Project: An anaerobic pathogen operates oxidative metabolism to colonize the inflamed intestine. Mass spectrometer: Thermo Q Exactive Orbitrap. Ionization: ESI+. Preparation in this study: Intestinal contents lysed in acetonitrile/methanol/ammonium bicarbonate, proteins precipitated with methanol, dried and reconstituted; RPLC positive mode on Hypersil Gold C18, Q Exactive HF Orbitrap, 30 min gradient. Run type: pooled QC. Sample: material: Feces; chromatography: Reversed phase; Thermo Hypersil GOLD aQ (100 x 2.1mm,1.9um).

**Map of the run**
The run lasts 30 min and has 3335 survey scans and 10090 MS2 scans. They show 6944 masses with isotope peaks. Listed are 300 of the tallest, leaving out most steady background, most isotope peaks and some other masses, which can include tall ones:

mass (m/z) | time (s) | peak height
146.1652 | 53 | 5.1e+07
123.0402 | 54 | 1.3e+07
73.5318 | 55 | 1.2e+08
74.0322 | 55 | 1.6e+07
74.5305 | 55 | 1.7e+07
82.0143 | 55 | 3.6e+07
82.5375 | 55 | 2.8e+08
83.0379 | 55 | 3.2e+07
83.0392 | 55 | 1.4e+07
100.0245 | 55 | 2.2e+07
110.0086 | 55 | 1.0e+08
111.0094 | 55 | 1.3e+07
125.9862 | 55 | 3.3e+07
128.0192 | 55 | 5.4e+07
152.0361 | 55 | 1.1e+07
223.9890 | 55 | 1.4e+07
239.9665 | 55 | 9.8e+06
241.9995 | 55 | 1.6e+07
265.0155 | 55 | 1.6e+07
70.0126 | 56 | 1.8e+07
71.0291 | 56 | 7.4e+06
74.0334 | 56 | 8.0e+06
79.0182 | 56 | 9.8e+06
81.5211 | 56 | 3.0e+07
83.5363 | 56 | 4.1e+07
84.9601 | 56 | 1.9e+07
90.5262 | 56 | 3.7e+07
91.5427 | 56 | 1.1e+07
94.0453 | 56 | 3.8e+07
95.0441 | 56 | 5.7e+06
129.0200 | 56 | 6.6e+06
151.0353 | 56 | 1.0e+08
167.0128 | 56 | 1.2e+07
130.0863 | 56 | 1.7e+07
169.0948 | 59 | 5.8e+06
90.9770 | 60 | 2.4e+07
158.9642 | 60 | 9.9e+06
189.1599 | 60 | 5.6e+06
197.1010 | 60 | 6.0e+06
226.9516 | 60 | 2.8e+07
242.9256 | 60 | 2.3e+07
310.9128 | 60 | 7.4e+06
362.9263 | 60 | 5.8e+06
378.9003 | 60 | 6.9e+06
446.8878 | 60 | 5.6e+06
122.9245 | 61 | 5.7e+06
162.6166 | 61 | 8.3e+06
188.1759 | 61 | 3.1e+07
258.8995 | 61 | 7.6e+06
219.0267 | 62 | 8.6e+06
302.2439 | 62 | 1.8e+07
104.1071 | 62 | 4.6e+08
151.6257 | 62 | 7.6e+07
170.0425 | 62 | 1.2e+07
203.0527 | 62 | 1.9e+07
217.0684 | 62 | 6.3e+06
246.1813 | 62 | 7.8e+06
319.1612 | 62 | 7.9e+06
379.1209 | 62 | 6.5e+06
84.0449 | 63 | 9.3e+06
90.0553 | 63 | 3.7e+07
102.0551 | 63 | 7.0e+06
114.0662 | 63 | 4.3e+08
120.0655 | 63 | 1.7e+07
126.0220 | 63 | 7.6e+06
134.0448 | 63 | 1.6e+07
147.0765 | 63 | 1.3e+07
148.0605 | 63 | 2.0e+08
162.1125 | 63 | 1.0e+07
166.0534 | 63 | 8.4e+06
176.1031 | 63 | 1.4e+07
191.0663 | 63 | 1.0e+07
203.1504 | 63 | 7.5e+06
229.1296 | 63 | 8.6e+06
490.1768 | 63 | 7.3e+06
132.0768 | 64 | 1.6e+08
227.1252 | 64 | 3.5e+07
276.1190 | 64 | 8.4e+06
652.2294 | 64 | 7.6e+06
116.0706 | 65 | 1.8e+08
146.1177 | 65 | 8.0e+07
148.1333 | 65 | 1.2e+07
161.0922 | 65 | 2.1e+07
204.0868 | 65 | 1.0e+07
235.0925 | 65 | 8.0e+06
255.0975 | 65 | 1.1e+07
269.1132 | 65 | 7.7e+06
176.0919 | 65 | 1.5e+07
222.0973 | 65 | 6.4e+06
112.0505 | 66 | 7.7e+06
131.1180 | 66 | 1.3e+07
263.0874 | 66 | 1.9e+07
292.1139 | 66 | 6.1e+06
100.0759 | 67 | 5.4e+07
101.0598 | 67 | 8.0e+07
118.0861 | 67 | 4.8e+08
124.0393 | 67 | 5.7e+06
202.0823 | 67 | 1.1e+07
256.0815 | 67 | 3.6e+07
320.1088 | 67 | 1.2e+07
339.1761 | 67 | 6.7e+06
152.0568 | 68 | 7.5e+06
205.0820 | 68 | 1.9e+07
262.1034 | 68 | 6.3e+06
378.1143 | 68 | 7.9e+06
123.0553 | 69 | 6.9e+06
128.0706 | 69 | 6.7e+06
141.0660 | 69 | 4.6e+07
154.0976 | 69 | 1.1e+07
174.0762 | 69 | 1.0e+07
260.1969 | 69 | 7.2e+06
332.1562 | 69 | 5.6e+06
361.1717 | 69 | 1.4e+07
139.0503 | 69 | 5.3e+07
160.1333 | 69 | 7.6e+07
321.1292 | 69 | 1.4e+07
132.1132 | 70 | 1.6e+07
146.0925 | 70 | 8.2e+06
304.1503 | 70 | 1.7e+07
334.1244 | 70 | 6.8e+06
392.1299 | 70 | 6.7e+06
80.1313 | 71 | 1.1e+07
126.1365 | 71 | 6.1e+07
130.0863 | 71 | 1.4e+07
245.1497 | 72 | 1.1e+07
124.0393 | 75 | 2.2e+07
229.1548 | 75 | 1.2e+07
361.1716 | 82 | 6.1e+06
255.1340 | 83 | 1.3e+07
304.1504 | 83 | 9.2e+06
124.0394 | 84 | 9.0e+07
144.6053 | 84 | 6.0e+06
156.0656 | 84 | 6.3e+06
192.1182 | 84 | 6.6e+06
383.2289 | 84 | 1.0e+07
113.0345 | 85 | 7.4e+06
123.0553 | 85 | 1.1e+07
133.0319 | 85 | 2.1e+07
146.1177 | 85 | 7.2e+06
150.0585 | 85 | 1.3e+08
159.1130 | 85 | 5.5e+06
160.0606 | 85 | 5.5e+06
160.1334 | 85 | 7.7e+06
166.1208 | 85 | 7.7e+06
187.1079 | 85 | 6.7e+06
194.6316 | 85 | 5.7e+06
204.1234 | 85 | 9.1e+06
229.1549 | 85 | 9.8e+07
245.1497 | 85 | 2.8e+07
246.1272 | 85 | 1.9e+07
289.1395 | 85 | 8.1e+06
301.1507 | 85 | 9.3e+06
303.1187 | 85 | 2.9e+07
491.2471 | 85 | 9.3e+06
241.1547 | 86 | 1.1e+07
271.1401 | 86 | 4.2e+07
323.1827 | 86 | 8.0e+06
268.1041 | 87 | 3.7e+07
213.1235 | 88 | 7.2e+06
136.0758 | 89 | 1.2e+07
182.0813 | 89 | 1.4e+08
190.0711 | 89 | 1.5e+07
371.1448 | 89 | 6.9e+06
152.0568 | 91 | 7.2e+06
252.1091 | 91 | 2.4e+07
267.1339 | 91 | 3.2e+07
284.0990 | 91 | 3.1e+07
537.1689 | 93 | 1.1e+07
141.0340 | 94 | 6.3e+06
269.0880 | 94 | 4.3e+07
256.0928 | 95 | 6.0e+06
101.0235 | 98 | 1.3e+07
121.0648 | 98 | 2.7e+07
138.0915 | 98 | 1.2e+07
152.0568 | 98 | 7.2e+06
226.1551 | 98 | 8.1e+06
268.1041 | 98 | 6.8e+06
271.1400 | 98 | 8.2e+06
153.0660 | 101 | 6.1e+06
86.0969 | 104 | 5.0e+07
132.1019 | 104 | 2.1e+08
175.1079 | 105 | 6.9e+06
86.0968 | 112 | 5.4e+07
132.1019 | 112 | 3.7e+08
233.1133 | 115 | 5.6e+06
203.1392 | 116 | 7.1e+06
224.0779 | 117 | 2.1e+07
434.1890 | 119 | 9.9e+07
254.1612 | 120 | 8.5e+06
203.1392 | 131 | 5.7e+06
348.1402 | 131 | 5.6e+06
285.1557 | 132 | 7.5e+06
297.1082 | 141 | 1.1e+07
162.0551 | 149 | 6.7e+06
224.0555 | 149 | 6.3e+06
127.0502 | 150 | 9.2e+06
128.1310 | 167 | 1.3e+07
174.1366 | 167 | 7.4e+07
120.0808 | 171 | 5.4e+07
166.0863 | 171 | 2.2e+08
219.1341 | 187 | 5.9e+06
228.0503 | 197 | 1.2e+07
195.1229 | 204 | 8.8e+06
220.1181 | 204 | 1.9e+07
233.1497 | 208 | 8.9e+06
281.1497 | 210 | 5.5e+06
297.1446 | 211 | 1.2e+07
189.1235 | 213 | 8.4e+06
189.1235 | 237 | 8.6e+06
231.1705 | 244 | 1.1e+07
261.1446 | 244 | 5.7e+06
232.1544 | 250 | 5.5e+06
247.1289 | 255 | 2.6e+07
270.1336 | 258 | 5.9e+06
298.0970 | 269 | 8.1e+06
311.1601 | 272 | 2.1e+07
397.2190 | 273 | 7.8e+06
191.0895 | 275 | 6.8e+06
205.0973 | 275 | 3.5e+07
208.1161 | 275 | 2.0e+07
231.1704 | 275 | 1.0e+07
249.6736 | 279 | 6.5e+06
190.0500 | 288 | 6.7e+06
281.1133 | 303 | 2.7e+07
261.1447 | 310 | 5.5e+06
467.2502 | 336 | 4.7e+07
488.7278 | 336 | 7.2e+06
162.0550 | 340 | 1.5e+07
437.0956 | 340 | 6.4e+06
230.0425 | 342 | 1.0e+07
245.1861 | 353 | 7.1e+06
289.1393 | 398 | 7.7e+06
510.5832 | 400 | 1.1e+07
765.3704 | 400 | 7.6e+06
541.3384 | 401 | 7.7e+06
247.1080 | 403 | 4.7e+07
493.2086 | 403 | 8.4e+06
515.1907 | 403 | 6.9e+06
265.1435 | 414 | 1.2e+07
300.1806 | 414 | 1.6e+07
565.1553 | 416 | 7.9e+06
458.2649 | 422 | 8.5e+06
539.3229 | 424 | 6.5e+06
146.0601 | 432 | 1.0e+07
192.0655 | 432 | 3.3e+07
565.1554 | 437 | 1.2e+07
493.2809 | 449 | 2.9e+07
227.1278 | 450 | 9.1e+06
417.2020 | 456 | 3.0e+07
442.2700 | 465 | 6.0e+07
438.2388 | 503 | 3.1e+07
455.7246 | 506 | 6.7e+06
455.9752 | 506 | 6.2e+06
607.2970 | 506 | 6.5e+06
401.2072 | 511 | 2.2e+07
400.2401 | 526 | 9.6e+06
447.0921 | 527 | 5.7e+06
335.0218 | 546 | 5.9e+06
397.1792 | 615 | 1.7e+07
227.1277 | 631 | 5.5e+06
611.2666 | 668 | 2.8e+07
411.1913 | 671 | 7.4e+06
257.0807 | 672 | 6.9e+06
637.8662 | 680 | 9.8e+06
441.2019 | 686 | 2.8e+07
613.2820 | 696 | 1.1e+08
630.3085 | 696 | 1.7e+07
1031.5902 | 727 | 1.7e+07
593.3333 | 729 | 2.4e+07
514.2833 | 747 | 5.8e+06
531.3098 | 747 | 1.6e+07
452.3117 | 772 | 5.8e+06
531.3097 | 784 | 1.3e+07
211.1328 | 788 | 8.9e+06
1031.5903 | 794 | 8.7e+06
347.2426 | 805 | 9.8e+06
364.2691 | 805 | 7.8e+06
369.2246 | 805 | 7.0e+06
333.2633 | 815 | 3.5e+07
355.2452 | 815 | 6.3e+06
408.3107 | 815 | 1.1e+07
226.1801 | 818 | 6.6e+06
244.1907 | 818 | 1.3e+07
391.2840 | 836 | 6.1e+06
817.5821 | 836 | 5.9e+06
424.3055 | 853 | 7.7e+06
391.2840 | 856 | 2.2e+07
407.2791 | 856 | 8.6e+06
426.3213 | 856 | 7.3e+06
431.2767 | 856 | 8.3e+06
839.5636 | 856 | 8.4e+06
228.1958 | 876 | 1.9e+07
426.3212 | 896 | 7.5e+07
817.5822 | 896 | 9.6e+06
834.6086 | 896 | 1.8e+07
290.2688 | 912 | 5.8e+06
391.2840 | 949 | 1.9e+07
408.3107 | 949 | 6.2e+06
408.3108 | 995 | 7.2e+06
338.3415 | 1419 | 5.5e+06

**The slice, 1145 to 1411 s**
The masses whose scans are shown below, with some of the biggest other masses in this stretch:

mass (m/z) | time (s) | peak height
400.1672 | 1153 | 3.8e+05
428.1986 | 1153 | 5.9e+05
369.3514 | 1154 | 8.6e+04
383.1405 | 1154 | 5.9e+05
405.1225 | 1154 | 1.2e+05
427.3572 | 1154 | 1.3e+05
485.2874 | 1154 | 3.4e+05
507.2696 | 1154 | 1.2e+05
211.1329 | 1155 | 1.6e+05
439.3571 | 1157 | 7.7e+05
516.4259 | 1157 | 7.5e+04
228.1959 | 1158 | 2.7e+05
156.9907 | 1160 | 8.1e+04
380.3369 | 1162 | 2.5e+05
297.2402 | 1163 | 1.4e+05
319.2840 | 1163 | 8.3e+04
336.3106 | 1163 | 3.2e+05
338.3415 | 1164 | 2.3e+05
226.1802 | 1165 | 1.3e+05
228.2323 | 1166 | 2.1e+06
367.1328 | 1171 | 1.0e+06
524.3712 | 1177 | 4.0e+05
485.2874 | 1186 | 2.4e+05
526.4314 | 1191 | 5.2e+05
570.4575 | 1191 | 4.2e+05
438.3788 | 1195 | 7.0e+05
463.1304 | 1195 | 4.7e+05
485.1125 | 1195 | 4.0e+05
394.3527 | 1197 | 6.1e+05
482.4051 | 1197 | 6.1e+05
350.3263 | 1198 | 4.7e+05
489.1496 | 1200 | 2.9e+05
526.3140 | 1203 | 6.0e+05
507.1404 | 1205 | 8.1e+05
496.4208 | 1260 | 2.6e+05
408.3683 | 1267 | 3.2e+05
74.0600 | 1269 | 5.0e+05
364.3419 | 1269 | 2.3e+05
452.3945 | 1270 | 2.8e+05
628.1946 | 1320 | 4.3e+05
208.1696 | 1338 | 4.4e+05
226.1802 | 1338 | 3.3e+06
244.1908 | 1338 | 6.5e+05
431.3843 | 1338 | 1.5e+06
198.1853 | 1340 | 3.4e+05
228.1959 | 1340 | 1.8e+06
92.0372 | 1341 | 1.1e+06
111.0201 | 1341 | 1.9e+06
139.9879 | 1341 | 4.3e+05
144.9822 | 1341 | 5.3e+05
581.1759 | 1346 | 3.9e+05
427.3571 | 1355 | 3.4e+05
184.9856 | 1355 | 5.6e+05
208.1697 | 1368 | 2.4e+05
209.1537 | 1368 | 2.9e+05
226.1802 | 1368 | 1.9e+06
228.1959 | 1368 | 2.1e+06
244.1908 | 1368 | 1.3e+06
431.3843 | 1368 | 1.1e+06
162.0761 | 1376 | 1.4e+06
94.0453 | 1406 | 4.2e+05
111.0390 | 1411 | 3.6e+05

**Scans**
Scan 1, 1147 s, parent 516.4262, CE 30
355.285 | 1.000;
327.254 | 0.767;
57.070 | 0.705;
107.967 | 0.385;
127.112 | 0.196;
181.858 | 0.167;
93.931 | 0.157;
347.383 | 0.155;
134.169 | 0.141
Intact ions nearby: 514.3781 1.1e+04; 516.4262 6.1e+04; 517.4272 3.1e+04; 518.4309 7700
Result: Ion formula probably C29H58NO6+.
Assigned peaks:
  57.070 C4H9+
  127.112 C8H15O+
  327.254 C19H35O4+
  355.285 C21H39O4+

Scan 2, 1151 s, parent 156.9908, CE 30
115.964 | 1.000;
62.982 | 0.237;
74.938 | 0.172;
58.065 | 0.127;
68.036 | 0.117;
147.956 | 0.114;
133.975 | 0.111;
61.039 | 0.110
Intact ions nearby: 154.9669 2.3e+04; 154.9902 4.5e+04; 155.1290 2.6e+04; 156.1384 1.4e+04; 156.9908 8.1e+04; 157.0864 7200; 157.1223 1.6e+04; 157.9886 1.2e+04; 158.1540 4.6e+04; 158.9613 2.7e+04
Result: Reads as inorganic or metal-containing ion. (p = 0.80)

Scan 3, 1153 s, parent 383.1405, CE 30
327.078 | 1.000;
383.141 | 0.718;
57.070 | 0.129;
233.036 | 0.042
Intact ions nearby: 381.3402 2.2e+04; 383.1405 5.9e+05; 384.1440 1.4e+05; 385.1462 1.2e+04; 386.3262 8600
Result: Tentatively (2-tert-butylphenyl) diphenyl phosphate, CC(C)(C)c1ccccc1OP(=O)(Oc1ccccc1)Oc1ccccc1 or a related isomer (C22H23O4P, [M+H]+). (p = 0.51).
Candidates for C22H23O4P [M+H]+, with the chance of each:
  0.31 (2-tert-butylphenyl) diphenyl phosphate, CC(C)(C)c1ccccc1OP(=O)(Oc1ccccc1)Oc1ccccc1
  0.22 (4-tert-butylphenyl) diphenyl phosphate, CC(C)(C)c1ccc(OP(=O)(Oc2ccccc2)Oc2ccccc2)cc1
  0.47 something else
Assigned peaks:
  57.070 C4H9+
  233.036 C12H10O3P+
  327.078 C18H16O4P+
  383.141 precursor

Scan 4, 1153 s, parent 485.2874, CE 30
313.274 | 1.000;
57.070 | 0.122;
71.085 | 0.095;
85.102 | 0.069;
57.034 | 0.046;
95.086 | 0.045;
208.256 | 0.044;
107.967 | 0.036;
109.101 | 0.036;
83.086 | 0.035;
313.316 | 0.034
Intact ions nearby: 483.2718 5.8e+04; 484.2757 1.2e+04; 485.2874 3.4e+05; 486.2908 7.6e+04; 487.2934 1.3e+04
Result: A weak lead: LPG 16:0, C22H45O9P, [M+H]+. (p = 0.65).
Assigned peaks:
  57.034 C3H5O+
  57.070 C4H9+
  71.085 C5H11+
  85.102 C6H13+
  95.086 C7H11+
  313.274 C19H37O3+

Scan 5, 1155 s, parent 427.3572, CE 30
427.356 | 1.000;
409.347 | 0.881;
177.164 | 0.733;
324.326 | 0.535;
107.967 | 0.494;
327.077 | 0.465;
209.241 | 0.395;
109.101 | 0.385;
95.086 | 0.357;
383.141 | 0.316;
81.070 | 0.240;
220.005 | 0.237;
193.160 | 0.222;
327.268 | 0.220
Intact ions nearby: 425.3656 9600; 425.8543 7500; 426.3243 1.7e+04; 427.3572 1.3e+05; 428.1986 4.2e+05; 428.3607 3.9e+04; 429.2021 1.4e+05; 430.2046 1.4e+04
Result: Ion formula probably C29H47O2+. (p = 0.51).
Assigned peaks:
  81.070 C6H9+
  95.086 C7H11+
  109.101 C8H13+
  177.164 C13H21+
  193.160 C13H21O+
  327.268 C23H35O+
  409.347 C29H45O+
  427.356 precursor

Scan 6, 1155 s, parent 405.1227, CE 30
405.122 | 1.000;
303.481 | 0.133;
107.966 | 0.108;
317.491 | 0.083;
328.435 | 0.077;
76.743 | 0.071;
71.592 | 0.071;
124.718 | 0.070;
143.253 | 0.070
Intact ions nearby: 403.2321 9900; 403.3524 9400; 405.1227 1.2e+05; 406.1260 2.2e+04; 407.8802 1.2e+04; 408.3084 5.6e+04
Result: Appears at about the same time as scan 3, and the two masses fit one molecule, C22H23O4P, as [M+H]+ there and [M+Na]+ here. The ion is then C22H23NaO4P+.

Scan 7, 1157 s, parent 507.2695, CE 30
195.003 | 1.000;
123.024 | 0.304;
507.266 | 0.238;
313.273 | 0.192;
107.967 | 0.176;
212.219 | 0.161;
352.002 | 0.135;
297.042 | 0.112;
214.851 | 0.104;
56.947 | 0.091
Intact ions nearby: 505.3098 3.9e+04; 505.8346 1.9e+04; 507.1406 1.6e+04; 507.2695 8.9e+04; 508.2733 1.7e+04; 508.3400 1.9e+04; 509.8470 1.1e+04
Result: Elutes with scan 4, and together they fit one molecule, C22H45O9P, as [M+H]+ there and [M+Na]+ here. Likely the lipid LPG 16:0 (C22H45O9P, [M+Na]+). A better scan would help confirm this. (p = 0.83).
Assigned peaks:
  195.003 C3H9NaO6P+
  313.273 C19H37O3+
  507.266 precursor

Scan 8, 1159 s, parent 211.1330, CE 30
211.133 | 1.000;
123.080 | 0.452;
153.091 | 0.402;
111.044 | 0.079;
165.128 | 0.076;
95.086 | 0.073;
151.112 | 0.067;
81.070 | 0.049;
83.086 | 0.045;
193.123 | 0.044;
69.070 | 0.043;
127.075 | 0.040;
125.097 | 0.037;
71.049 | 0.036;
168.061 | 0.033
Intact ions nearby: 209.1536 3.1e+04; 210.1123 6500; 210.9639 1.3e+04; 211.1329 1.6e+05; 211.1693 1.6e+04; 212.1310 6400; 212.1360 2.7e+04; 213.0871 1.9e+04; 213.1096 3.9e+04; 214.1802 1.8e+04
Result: Ion formula C12H19O3+; adduct and structure open. (p = 1.00).
Assigned peaks:
  69.070 C5H9+
  71.049 C4H7O+
  81.070 C6H9+
  83.086 C6H11+
  95.086 C7H11+
  111.044 C6H7O2+
  123.080 C8H11O+
  125.097 C8H13O+
  127.075 C7H11O2+
  151.112 C10H15O+
  153.091 C9H13O2+
  165.128 C11H17O+
  193.123 C12H17O2+
  211.133 precursor

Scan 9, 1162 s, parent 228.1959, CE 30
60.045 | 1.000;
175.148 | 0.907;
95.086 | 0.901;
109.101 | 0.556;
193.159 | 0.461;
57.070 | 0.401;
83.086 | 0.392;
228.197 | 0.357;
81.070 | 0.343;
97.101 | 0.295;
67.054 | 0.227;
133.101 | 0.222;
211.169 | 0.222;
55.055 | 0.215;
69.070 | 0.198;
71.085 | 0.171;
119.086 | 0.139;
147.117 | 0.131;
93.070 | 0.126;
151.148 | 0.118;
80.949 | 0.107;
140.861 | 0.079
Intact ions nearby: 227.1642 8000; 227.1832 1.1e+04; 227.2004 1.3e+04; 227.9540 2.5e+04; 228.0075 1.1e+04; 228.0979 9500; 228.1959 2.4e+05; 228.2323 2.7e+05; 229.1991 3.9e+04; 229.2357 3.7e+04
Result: Ion formula C13H26NO2+; adduct and structure open. (p = 1.00).
Assigned peaks:
  55.055 C4H7+
  57.070 C4H9+
  60.045 C2H6NO+
  67.054 C5H7+
  69.070 C5H9+
  71.085 C5H11+
  81.070 C6H9+
  83.086 C6H11+
  93.070 C7H9+
  95.086 C7H11+
  97.101 C7H13+
  109.101 C8H13+
  119.086 C9H11+
  133.101 C10H13+
  147.117 C11H15+
  151.148 C11H19+
  175.148 C13H19+
  193.159 C13H21O+
  211.169 C13H23O2+
  228.197 precursor

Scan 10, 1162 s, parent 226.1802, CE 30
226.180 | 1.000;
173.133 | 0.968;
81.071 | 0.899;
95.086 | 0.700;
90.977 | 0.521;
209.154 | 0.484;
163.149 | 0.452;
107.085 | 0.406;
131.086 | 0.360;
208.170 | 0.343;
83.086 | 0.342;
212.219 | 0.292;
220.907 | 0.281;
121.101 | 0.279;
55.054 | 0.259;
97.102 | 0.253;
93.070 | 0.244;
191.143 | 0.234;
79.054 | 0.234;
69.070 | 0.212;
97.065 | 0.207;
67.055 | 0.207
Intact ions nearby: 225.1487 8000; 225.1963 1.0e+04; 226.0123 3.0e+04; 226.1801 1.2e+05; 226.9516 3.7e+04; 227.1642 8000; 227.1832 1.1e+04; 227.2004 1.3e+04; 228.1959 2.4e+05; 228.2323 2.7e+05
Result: Ion formula C13H24NO2+; adduct and structure open. (p = 1.00).
Assigned peaks:
  55.054 C4H7+
  67.055 C5H7+
  69.070 C5H9+
  79.054 C6H7+
  81.071 C6H9+
  83.086 C6H11+
  93.070 C7H9+
  95.086 C7H11+
  97.065 C6H9O+
  97.102 C7H13+
  107.085 C8H11+
  121.101 C9H13+
  131.086 C10H11+
  163.149 C12H19+
  173.133 C13H17+
  191.143 C13H19O+
  208.170 C13H22NO+
  209.154 C13H21O2+
  226.180 precursor

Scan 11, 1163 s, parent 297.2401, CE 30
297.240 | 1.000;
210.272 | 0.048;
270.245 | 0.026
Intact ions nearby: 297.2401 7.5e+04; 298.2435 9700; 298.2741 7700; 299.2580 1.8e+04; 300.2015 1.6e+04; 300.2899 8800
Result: Ion formula C16H34NaO3+; adduct and structure open. This ion alone may not settle the call.

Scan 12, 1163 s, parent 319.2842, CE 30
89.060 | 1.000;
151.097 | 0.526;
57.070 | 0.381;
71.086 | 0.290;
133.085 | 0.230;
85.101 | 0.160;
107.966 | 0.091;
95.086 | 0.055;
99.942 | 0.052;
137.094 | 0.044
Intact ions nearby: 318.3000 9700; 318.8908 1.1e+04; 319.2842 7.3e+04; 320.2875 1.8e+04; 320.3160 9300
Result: C18H38O4, seen as [M+H]+. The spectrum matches Triethylene Glycol Monododecyl Ether, O(CCOCCO)CCOCCCCCCCCCCCC (MSI level 2). Chain, branch and double-bond positions are not determined.
Assigned peaks:
  57.070 C4H9+
  71.086 C5H11+
  85.101 C6H13+
  151.097 C6H15O4+

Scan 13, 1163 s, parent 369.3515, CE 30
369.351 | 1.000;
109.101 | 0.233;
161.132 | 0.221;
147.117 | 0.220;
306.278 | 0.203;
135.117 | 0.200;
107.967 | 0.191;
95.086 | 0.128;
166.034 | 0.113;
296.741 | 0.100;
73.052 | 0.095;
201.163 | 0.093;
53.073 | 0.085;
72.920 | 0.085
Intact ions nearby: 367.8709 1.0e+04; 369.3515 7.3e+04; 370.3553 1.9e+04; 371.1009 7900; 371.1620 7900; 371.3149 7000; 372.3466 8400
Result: Ion formula probably C27H45+. (p = 0.83).
Candidates, with the chance of each:
  0.07 5-beta-cholestan-3-beta,6-beta-diol, CC(C)CCCC(C)C1CCC2C3CC(O)C4CC(O)CCC4(C)C3CCC12C as [M+H-2H2O]+
  0.05 Cholesterol, CC(C)CCCC(C)C1CCC2C3CC=C4CC(O)CCC4(C)C3CCC12C as [M+H-H2O]+
  0.05 5beta-cholestane-3alpha,7alpha-diol, CC(C)CCCC(C)C1CCC2C3C(O)CC4CC(O)CCC4(C)C3CCC12C as [M+H-2H2O]+
  0.04 CCCCCCC(C)C1CCC2C3CC=C4CC(O)CCC4(C)C3CCC12C as [M+H-H2O]+
  0.79 something else
Assigned peaks:
  95.086 C7H11+
  109.101 C8H13+
  135.117 C10H15+
  147.117 C11H15+
  161.132 C12H17+
  369.351 precursor

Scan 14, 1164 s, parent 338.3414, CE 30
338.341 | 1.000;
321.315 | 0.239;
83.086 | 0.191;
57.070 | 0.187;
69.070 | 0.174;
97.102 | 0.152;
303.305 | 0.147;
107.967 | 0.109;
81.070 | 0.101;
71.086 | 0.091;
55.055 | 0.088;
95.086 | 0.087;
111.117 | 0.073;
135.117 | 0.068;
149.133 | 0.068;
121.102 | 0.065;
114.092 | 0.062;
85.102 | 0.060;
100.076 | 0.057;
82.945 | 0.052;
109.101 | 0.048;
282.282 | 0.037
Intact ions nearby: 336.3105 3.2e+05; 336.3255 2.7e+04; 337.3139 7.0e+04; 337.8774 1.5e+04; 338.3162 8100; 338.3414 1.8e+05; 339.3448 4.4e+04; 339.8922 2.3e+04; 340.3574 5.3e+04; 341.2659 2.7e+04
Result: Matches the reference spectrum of FA 22:1 amide: C22H43NO, ion [M+H]+.
Assigned peaks:
  55.055 C4H7+
  57.070 C4H9+
  69.070 C5H9+
  71.086 C5H11+
  81.070 C6H9+
  83.086 C6H11+
  95.086 C7H11+
  97.102 C7H13+
  100.076 C5H10NO+
  109.101 C8H13+
  111.117 C8H15+
  114.092 C6H12NO+
  121.102 C9H13+
  135.117 C10H15+
  149.133 C11H17+
  303.305 C22H39+
  321.315 C22H41O+
  338.341 precursor

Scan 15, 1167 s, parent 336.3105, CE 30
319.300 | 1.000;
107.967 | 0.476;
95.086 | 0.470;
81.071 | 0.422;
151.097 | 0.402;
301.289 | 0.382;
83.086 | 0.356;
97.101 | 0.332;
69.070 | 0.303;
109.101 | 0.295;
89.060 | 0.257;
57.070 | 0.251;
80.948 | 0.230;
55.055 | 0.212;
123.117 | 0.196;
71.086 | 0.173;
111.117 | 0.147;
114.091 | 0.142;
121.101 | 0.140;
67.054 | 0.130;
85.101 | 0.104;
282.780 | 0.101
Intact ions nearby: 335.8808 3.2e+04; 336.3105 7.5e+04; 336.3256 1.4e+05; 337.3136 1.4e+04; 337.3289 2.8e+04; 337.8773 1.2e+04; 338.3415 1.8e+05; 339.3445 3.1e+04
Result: Comes out with scan 12, and the two masses fit one molecule, C18H38O4, as [M+H]+ there and [M+NH4]+ here. That would make the ion C18H42NO4+.
Assigned peaks:
  55.055 C4H7+
  57.070 C4H9+
  67.054 C5H7+
  69.070 C5H9+
  71.086 C5H11+
  81.071 C6H9+
  83.086 C6H11+
  85.101 C6H13+
  95.086 C7H11+
  97.101 C7H13+
  109.101 C8H13+
  111.117 C8H15+
  121.101 C9H13+
  123.117 C9H15+
  151.097 C6H15O4+

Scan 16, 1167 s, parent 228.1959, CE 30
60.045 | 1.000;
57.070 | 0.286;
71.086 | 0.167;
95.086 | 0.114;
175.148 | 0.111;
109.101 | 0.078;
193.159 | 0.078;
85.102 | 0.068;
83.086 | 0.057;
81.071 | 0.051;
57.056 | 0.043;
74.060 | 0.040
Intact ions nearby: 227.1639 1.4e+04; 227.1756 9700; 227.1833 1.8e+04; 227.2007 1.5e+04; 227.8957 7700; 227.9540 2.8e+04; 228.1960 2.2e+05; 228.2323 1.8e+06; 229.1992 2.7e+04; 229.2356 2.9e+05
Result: C13H26NO2+; most likely C13H25NO2 as [M+H]+. No structure assigned. (p = 0.79) The spectrum may be mixed.
Assigned peaks:
  57.070 C4H9+
  60.045 C2H6NO+
  71.086 C5H11+
  81.071 C6H9+
  83.086 C6H11+
  85.102 C6H13+
  95.086 C7H11+
  109.101 C8H13+
  175.148 C13H19+
  193.159 C13H21O+

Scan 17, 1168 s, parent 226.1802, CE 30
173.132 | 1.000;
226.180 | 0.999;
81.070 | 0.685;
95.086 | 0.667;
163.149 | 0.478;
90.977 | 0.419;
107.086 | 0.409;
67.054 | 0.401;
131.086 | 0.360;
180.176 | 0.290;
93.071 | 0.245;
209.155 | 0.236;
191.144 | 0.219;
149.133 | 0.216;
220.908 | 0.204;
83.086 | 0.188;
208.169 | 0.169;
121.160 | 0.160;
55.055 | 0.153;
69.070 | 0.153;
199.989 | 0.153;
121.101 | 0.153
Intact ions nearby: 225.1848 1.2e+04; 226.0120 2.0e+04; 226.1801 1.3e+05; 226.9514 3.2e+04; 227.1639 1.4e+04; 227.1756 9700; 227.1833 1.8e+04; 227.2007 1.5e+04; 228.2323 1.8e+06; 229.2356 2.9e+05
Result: Ion formula C13H24NO2+; adduct and structure open. (p = 0.98).
Assigned peaks:
  55.055 C4H7+
  67.054 C5H7+
  69.070 C5H9+
  81.070 C6H9+
  83.086 C6H11+
  93.071 C7H9+
  95.086 C7H11+
  107.086 C8H11+
  121.101 C9H13+
  131.086 C10H11+
  149.133 C11H17+
  163.149 C12H19+
  173.132 C13H17+
  180.176 C12H22N+
  208.169 C13H22NO+
  226.180 precursor

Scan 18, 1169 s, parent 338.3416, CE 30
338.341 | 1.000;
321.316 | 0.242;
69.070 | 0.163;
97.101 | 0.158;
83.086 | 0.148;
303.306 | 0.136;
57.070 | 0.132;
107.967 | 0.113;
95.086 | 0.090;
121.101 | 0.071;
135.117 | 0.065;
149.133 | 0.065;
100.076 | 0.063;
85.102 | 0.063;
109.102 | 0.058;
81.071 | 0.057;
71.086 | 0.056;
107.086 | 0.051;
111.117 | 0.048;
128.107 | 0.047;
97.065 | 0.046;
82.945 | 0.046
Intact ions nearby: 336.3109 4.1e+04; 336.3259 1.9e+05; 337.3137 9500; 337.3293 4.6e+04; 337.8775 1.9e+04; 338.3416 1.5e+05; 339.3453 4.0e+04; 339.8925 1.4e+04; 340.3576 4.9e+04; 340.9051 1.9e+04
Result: [M+H]+ of C22H43NO. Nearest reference: FA 22:1 amide; the fit is partial. Double-bond position and branching are not determined.
Assigned peaks:
  57.070 C4H9+
  69.070 C5H9+
  71.086 C5H11+
  81.071 C6H9+
  83.086 C6H11+
  95.086 C7H11+
  97.101 C7H13+
  100.076 C5H10NO+
  107.086 C8H11+
  109.102 C8H13+
  111.117 C8H15+
  121.101 C9H13+
  135.117 C10H15+
  149.133 C11H17+
  303.306 C22H39+
  321.316 C22H41O+
  338.341 precursor

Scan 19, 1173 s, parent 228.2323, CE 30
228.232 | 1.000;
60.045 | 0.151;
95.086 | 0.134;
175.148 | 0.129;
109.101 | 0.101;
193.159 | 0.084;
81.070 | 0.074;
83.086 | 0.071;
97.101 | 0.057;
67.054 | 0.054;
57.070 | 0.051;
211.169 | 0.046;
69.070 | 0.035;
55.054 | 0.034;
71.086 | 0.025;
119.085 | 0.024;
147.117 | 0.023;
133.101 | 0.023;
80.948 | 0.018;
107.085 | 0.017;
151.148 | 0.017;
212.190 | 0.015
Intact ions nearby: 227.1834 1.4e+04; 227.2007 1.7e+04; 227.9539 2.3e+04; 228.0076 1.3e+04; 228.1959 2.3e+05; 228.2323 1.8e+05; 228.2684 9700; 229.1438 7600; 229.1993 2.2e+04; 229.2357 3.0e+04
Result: C14H30NO+; most likely C14H29NO as [M+H]+. No structure assigned. (p = 0.93).
Candidates for C14H29NO [M+H]+, with the chance of each:
  0.27 2-aminotetradec-3-en-1-ol, CCCCCCCCCCC=CC(N)CO
  0.73 something else
Assigned peaks:
  55.054 C4H7+
  57.070 C4H9+
  60.045 C2H6NO+
  67.054 C5H7+
  69.070 C5H9+
  71.086 C5H11+
  81.070 C6H9+
  83.086 C6H11+
  95.086 C7H11+
  97.101 C7H13+
  107.085 C8H11+
  109.101 C8H13+
  151.148 C11H19+
  228.232 precursor

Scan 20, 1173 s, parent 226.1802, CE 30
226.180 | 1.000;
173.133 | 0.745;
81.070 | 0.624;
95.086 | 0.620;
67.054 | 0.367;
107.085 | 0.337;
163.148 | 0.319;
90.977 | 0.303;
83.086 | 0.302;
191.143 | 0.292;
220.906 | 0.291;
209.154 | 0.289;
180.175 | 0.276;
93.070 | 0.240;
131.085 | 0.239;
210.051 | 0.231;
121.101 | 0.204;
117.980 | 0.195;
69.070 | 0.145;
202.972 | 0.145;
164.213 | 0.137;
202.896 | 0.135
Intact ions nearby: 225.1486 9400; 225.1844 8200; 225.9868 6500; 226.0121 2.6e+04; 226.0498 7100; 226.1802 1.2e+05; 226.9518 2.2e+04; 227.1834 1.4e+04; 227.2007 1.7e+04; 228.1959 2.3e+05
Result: Ion formula C13H24NO2+; adduct and structure open. (p = 0.98).
Assigned peaks:
  67.054 C5H7+
  69.070 C5H9+
  81.070 C6H9+
  83.086 C6H11+
  93.070 C7H9+
  95.086 C7H11+
  107.085 C8H11+
  121.101 C9H13+
  131.085 C10H11+
  163.148 C12H19+
  173.133 C13H17+
  180.175 C12H22N+
  191.143 C13H19O+
  209.154 C13H21O2+
  226.180 precursor

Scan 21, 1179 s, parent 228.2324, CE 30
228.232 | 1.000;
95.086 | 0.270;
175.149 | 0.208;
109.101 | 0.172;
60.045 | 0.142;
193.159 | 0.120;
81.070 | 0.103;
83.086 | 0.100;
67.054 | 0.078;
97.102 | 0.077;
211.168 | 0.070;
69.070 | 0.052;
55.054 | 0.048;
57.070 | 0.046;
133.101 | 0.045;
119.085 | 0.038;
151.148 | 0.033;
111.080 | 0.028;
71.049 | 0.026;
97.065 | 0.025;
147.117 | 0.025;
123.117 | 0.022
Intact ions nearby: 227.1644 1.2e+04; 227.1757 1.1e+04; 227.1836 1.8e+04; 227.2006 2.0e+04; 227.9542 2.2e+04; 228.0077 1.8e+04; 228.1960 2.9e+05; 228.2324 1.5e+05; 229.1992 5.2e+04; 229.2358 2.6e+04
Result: C14H30NO+; most likely C14H29NO as [M+H]+. No structure assigned. (p = 0.95).
Candidates for C14H29NO [M+H]+, with the chance of each:
  0.27 2-aminotetradec-3-en-1-ol, CCCCCCCCCCC=CC(N)CO
  0.73 something else
Assigned peaks:
  55.054 C4H7+
  57.070 C4H9+
  60.045 C2H6NO+
  67.054 C5H7+
  69.070 C5H9+
  71.049 C4H7O+
  81.070 C6H9+
  83.086 C6H11+
  95.086 C7H11+
  97.065 C6H9O+
  97.102 C7H13+
  109.101 C8H13+
  111.080 C7H11O+
  123.117 C9H15+
  151.148 C11H19+
  228.232 precursor

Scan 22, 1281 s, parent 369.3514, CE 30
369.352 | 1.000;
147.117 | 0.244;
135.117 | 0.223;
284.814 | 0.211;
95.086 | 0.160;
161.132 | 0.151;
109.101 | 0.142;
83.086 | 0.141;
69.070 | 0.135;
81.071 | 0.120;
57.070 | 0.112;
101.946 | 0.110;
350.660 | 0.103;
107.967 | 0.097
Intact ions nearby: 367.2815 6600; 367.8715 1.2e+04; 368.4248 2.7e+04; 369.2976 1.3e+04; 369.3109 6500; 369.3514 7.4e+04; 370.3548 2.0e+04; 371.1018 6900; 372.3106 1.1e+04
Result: Tentatively 5-beta-cholestan-3-beta,6-beta-diol, CC(C)CCCC(C)C1CCC2C3CC(O)C4CC(O)CCC4(C)C3CCC12C or a related isomer (C27H48O2, [M+H-2H2O]+). (p = 0.65). Class: Steroids and steroid derivatives.
Assigned peaks:
  57.070 C4H9+
  69.070 C5H9+
  81.071 C6H9+
  83.086 C6H11+
  95.086 C7H11+
  109.101 C8H13+
  135.117 C10H15+
  147.117 C11H15+
  161.132 C12H17+
  369.352 precursor

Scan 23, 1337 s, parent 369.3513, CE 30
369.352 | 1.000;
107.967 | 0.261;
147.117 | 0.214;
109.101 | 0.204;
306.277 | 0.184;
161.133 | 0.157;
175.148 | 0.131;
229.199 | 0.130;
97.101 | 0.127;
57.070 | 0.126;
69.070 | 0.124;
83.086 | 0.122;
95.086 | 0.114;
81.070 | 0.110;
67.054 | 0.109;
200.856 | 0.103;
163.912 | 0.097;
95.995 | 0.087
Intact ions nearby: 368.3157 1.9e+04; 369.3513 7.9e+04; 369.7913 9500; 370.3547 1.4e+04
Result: Ion formula C27H45+; adduct and structure open. A better scan would help confirm this. (p = 0.92).
Assigned peaks:
  57.070 C4H9+
  67.054 C5H7+
  69.070 C5H9+
  81.070 C6H9+
  83.086 C6H11+
  95.086 C7H11+
  97.101 C7H13+
  109.101 C8H13+
  147.117 C11H15+
  161.133 C12H17+
  175.148 C13H19+
  369.352 precursor

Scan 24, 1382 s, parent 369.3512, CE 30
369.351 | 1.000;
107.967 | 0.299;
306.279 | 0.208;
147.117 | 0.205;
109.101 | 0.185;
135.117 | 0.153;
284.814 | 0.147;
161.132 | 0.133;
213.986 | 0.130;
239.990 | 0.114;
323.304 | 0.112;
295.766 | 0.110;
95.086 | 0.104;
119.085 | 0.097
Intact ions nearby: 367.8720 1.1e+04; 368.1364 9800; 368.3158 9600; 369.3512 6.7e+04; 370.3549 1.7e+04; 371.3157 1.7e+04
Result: Ion formula probably C27H45+.

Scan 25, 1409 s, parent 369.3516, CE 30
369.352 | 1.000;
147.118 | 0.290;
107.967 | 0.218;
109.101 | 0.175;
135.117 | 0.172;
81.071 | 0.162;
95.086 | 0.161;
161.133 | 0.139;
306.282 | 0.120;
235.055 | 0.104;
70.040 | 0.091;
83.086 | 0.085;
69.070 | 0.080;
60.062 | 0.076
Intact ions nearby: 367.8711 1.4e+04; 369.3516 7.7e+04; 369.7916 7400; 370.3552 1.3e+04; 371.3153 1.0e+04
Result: Ion formula probably C27H45+. (p = 0.83).
Candidates, with the chance of each:
  0.07 5-beta-cholestan-3-beta,6-beta-diol, CC(C)CCCC(C)C1CCC2C3CC(O)C4CC(O)CCC4(C)C3CCC12C as [M+H-2H2O]+
  0.05 Cholesterol, CC(C)CCCC(C)C1CCC2C3CC=C4CC(O)CCC4(C)C3CCC12C as [M+H-H2O]+
  0.05 5beta-cholestane-3alpha,7alpha-diol, CC(C)CCCC(C)C1CCC2C3C(O)CC4CC(O)CCC4(C)C3CCC12C as [M+H-2H2O]+
  0.04 CCCCCCC(C)C1CCC2C3CC=C4CC(O)CCC4(C)C3CCC12C as [M+H-H2O]+
  0.79 something else
Assigned peaks:
  69.070 C5H9+
  81.071 C6H9+
  83.086 C6H11+
  95.086 C7H11+
  109.101 C8H13+
  135.117 C10H15+
  147.118 C11H15+
  161.133 C12H17+
  369.352 precursor

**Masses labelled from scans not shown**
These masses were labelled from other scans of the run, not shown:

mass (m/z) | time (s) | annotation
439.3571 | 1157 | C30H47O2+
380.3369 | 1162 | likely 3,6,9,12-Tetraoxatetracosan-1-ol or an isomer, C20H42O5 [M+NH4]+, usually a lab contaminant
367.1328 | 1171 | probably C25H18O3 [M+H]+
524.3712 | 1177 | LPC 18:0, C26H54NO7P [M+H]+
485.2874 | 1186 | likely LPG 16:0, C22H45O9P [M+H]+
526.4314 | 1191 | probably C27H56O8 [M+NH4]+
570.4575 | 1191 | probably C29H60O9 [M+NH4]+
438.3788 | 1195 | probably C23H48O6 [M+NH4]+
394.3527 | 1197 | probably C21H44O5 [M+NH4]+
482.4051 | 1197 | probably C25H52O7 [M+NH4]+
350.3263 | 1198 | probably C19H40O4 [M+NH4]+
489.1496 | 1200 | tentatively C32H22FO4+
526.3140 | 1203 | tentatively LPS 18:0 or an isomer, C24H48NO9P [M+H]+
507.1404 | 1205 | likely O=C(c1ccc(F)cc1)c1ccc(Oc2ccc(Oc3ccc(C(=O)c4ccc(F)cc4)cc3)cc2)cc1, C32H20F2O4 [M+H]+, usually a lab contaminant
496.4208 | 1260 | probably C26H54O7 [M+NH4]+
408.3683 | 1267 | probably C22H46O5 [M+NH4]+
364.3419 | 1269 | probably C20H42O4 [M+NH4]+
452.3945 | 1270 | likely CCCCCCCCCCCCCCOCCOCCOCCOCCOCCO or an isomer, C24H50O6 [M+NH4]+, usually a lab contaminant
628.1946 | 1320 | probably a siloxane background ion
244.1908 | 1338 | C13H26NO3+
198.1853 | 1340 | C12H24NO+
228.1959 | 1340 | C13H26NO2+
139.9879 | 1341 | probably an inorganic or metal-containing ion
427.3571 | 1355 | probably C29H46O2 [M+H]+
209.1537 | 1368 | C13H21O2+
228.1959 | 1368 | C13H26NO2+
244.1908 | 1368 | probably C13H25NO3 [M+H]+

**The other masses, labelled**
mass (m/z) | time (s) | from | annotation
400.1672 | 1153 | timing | probably [M+NH4]+ of the molecule that gives 383.1405 (tentatively (2-tert-butylphenyl) diphenyl phosphate or an isomer), usually a lab contaminant
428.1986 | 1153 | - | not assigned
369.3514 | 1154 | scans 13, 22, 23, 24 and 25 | tentatively 5-beta-cholestan-3-beta,6-beta-diol or an isomer, C27H48O2 [M+H-2H2O]+
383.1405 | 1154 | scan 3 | tentatively (2-tert-butylphenyl) diphenyl phosphate or an isomer, C22H23O4P [M+H]+, usually a lab contaminant
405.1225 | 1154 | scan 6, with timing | probably [M+Na]+ of the molecule that gives 383.1405 (tentatively (2-tert-butylphenyl) diphenyl phosphate or an isomer), usually a lab contaminant
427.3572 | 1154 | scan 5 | tentatively C29H47O2+
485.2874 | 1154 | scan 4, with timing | probably [M+H]+ of the molecule that gives 507.2696 (likely LPG 16:0)
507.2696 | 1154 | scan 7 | likely LPG 16:0, C22H45O9P [M+Na]+
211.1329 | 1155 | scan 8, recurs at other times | C12H19O3+ (perhaps background, or a peak's tail)
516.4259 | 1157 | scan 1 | tentatively C29H58NO6+
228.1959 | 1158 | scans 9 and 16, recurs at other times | probably C13H25NO2 [M+H]+ (the spectrum may be mixed) (perhaps background, or a peak's tail)
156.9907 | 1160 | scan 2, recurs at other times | probably an inorganic or metal-containing ion (perhaps background, or a peak's tail)
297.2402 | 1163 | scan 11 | probably C16H34NaO3+
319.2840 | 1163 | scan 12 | putatively Triethylene Glycol Monododecyl Ether or an isomer, C18H38O4 [M+H]+, usually a lab contaminant
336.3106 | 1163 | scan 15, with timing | probably [M+NH4]+ of the molecule that gives 319.2840 (putatively Triethylene Glycol Monododecyl Ether or an isomer), usually a lab contaminant
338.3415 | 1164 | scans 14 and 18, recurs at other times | putatively FA 22:1 amide, C22H43NO [M+H]+, usually a lab contaminant (perhaps background, or a peak's tail)
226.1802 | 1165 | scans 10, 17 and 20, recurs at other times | C13H24NO2+ (perhaps background, or a peak's tail)
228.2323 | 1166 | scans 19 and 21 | probably C14H29NO [M+H]+
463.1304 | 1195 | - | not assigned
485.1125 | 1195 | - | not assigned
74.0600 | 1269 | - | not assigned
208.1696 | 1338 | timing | probably [M+H-2H2O]+ of the molecule that gives 244.1908 (C13H25NO3)
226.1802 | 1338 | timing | probably [M+H-H2O]+ of the molecule that gives 244.1908 (C13H25NO3)
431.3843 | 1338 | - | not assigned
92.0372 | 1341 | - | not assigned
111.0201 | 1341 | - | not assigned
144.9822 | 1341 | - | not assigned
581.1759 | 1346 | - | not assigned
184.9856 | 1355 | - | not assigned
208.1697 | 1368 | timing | probably [M+H-2H2O]+ of the molecule that gives 244.1908 (C13H25NO3)
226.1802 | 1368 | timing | probably [M+H-H2O]+ of the molecule that gives 244.1908 (C13H25NO3)
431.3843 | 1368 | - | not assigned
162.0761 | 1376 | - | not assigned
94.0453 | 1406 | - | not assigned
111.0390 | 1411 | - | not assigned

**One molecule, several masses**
- At 1154 s, 2 masses probably come from one molecule, likely LPG 16:0 (C22H45O9P): 507.2696 [M+Na]+ and 485.2874 [M+H]+.
- At 1154 s, 3 masses probably come from one molecule, tentatively (2-tert-butylphenyl) diphenyl phosphate or an isomer (C22H23O4P), usually a lab contaminant: 383.1405 [M+H]+, 405.1225 [M+Na]+ and 400.1672 [M+NH4]+.
- At 1163 s, 2 masses probably come from one molecule, putatively Triethylene Glycol Monododecyl Ether or an isomer (C18H38O4), usually a lab contaminant: 319.2840 [M+H]+ and 336.3106 [M+NH4]+.
- At 1338 s, 3 masses probably come from one molecule, C13H25NO3: 244.1908 [M+H]+, 226.1802 [M+H-H2O]+ and 208.1696 [M+H-2H2O]+.
- At 1368 s, 3 masses probably come from one molecule, C13H25NO3: 244.1908 [M+H]+, 226.1802 [M+H-H2O]+ and 208.1697 [M+H-2H2O]+.